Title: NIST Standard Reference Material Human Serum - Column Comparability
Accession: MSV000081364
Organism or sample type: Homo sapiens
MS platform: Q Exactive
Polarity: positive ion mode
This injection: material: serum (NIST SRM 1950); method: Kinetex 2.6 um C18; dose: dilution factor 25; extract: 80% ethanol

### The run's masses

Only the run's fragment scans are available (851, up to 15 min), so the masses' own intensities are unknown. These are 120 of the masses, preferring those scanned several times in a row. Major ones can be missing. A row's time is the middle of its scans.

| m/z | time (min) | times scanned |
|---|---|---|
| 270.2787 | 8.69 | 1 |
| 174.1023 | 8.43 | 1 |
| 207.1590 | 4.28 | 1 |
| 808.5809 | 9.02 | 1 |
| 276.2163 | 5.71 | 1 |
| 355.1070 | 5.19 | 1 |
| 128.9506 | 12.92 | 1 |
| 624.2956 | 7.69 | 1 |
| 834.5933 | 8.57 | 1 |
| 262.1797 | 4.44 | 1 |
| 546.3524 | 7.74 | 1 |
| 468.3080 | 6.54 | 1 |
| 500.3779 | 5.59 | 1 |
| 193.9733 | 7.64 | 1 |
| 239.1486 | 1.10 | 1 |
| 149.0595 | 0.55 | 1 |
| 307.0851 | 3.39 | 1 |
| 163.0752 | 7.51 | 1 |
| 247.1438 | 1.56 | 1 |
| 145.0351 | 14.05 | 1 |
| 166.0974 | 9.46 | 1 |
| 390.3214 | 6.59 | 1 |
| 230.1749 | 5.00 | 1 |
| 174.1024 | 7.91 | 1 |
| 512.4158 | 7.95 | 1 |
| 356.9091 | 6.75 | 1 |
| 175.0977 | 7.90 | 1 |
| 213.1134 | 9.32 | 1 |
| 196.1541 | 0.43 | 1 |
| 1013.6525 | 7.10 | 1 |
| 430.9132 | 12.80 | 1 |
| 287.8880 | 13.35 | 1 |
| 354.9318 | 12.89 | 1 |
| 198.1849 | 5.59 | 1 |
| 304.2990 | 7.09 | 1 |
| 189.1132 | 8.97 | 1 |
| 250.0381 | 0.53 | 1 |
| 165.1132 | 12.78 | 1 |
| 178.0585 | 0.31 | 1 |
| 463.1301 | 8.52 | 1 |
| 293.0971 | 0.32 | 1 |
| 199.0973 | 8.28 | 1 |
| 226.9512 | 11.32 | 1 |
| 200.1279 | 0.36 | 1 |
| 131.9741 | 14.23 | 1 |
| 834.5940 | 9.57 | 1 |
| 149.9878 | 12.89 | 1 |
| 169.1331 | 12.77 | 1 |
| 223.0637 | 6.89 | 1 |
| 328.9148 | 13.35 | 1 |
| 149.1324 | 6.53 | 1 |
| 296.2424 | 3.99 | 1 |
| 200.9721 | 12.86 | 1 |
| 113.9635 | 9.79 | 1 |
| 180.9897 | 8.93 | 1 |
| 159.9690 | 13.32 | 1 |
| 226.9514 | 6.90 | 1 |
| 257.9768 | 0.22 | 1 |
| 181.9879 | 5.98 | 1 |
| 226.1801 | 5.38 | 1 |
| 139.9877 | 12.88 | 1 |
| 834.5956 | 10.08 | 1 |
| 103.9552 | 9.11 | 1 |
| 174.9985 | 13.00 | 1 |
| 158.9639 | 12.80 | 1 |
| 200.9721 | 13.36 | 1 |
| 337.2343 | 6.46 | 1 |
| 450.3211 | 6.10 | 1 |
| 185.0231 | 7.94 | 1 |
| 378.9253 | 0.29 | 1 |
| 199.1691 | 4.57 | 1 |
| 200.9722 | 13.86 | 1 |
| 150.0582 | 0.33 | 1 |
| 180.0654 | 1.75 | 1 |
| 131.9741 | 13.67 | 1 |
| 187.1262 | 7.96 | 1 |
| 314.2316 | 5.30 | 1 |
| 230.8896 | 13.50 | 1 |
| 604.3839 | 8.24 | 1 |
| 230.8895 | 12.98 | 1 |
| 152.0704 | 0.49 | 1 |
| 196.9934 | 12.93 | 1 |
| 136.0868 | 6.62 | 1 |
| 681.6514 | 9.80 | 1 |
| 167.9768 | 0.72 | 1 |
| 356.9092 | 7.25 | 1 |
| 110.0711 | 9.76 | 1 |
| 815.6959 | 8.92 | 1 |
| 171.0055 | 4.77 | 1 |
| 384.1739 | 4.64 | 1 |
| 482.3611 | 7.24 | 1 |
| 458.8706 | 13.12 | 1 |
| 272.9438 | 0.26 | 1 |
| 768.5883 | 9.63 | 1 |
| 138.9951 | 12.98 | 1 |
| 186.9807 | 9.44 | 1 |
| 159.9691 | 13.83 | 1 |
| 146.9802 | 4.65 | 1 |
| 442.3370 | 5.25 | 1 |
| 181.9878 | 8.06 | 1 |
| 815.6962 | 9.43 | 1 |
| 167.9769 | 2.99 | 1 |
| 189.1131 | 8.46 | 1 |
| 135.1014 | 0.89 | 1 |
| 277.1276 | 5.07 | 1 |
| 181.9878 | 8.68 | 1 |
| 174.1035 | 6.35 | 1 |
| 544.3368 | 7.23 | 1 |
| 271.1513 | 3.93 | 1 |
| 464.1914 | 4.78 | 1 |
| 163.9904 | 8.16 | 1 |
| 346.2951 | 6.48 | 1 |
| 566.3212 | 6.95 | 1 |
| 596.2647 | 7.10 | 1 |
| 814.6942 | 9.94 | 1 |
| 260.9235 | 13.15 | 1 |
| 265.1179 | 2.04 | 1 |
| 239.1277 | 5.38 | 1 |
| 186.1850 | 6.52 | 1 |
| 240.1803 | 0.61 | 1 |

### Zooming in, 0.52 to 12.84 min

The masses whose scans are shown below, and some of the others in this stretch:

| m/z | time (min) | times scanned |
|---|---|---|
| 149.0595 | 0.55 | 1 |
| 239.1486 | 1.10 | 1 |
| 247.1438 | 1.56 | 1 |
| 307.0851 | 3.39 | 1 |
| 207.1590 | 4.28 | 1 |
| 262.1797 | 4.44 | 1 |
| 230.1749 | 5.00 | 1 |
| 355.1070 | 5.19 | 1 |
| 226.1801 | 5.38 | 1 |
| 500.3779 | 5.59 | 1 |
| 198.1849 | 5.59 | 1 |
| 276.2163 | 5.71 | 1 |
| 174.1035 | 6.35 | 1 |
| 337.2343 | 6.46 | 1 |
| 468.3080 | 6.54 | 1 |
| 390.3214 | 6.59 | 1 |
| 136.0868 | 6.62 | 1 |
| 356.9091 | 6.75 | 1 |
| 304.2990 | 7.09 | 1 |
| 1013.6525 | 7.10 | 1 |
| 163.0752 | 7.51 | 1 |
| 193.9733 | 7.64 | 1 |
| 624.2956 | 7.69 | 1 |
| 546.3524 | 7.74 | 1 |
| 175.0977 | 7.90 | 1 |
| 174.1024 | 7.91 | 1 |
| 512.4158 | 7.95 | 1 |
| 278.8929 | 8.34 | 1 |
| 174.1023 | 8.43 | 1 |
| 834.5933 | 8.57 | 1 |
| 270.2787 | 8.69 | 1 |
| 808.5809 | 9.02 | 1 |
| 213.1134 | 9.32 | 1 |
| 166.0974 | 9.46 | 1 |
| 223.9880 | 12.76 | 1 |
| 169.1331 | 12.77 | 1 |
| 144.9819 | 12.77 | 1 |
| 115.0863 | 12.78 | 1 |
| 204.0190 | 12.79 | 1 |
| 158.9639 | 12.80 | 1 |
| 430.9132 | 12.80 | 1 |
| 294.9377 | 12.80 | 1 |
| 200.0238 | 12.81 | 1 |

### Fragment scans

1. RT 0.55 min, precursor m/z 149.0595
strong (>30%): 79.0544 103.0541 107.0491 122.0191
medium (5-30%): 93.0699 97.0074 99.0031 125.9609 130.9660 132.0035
Likely formula C9H8O2 ([M+H]+, ion C9H9O2+).
Assigned peaks:
- 79.0544 C6H7+
- 93.0699 C7H9+
- 103.0541 C8H7+
- 107.0491 C7H7O+

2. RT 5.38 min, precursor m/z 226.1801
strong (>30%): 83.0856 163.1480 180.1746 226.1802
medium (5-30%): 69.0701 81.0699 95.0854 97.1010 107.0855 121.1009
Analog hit: FA 13:1;O2 | [M+H-H2O]+ | delta -0.9840 | +HN -O. Ion formula C13H24NO2+. Most simply O replaced by NH (such as acid to amide), position undetermined. Treat the relationship as a lead only.
Assigned peaks:
- 69.0701 C5H9+
- 81.0699 C6H9+
- 83.0856 C6H11+
- 95.0854 C7H11+
- 97.1010 C7H13+
- 107.0855 C8H11+
- 121.1009 C9H13+
- 163.1480 C12H19+
- 180.1746 C12H22N+
- 226.1802 C13H24NO2+ precursor

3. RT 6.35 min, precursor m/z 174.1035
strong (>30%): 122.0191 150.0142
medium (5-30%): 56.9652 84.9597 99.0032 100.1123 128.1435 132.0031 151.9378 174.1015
Unassigned.

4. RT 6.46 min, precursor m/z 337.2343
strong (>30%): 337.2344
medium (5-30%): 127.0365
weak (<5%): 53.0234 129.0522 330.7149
Likely formula C18H34O4 ([M+Na]+, ion C18H34NaO4+).
Assigned peaks:
- 127.0365 C4H8NaO3+
- 129.0522 C4H10NaO3+
- 337.2344 C18H34NaO4+ precursor
Candidates for C18H34O4 [M+Na]+, with the chance of each:
- Dibutyl sebacate, CCCCOC(=O)CCCCCCCCC(=O)OCCCC, p=27%
- not listed, p=73%

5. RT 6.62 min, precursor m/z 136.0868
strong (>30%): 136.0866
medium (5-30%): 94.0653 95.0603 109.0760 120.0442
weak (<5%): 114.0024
The ion is C7H10N3+.
Assigned peaks:
- 94.0653 C6H8N+
- 95.0603 C5H7N2+
- 109.0760 C6H9N2+
- 136.0866 C7H10N3+ precursor

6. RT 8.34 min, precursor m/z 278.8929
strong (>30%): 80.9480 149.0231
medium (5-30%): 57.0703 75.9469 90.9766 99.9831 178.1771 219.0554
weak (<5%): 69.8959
Likely inorganic or metal-containing ion. This scan alone may not settle the call.

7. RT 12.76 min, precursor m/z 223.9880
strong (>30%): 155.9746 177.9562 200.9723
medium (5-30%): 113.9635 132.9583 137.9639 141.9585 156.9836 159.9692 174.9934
Likely inorganic or metal-containing ion.

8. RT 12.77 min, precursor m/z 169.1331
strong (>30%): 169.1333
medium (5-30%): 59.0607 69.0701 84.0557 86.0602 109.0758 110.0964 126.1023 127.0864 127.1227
Likely formula C9H16N2O ([M+H]+, ion C9H17N2O+).
Assigned peaks:
- 59.0607 C2H7N2+
- 69.0701 C5H9+
- 86.0602 C4H8NO+
- 109.0758 C6H9N2+
- 110.0964 C7H12N+
- 127.0864 C6H11N2O+
- 127.1227 C7H15N2+
- 169.1333 C9H17N2O+ precursor

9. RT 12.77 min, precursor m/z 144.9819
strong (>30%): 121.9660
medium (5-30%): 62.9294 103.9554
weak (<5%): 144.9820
Likely inorganic or metal-containing ion.

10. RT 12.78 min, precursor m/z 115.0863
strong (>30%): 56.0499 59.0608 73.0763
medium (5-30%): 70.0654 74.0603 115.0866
Likely formula C5H10N2O ([M+H]+, ion C5H11N2O+).
Assigned peaks:
- 56.0499 C3H6N+
- 59.0608 C2H7N2+
- 70.0654 C4H8N+
- 73.0763 C3H9N2+
- 74.0603 C3H8NO+
- 115.0866 C5H11N2O+ precursor
Candidates for C5H10N2O [M+H]+, with the chance of each:
- N-(1-aminopropylidene)acetamide, CCC(N)=NC(C)=O, p=12%
- N-ethanimidoyl-N-methylacetamide, CC(=N)N(C)C(C)=O, p=5%
- not listed, p=83%

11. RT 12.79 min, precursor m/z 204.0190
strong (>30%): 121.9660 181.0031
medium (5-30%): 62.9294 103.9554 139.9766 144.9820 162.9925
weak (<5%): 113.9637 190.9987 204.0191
Likely metal adduct ion.

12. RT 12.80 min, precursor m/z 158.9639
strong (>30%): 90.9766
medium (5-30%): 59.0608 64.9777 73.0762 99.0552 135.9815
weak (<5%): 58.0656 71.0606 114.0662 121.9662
Likely salt cluster ion.

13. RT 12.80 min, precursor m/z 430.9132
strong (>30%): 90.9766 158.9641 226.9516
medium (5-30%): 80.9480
Likely salt cluster ion.

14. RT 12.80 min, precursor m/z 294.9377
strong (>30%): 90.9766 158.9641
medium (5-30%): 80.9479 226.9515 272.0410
Likely salt cluster ion.

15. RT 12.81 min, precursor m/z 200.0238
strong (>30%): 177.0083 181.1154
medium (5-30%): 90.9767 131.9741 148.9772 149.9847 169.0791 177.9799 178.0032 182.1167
Reads as iron adduct ion (FeC6H12N2O2+).

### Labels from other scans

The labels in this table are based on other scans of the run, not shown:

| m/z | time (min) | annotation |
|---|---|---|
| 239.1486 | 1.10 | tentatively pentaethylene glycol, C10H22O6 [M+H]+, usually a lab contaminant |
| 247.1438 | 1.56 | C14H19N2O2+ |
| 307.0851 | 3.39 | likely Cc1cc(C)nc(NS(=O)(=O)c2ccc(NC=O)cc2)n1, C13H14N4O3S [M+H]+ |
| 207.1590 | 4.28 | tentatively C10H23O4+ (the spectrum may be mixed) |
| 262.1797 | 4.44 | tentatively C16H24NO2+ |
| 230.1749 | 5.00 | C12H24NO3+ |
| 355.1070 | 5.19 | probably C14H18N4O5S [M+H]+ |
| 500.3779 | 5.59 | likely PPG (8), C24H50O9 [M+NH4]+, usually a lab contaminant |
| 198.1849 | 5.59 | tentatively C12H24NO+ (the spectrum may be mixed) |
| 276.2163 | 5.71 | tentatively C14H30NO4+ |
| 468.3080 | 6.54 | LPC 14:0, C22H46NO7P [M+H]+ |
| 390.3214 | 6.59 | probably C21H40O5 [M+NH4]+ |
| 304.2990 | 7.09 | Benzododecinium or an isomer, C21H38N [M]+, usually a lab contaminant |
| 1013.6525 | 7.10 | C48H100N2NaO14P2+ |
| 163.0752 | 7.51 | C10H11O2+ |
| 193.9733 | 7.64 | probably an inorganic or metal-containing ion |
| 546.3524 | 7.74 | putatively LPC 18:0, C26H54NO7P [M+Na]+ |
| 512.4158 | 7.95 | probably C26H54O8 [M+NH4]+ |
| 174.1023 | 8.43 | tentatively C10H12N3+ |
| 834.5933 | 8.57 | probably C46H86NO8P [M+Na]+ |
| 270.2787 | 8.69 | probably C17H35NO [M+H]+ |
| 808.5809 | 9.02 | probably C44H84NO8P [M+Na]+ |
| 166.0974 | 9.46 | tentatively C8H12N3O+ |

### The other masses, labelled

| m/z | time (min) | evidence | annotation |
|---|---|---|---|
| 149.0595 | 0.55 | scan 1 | probably C9H8O2 [M+H]+ |
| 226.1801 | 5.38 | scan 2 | C13H24NO2+ |
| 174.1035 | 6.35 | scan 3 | unknown |
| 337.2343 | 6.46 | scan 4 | probably C18H34O4 [M+Na]+ |
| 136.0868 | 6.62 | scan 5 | C7H10N3+ |
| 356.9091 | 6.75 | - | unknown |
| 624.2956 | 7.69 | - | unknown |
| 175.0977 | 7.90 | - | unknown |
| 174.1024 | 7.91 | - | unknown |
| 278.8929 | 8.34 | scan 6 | probably an inorganic or metal-containing ion |
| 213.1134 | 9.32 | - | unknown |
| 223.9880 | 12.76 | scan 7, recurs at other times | probably an inorganic or metal-containing ion (perhaps background, or a peak's tail) |
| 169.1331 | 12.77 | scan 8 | probably C9H16N2O [M+H]+ |
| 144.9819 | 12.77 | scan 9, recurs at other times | probably an inorganic or metal-containing ion (perhaps background, or a peak's tail) |
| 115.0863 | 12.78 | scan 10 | probably C5H10N2O [M+H]+ |
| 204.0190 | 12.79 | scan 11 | probably a metal adduct ion |
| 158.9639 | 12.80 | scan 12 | probably a salt cluster ion |
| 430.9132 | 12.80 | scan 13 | probably a salt cluster ion |
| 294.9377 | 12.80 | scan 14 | probably a salt cluster ion |
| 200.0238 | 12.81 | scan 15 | probably an iron adduct ion |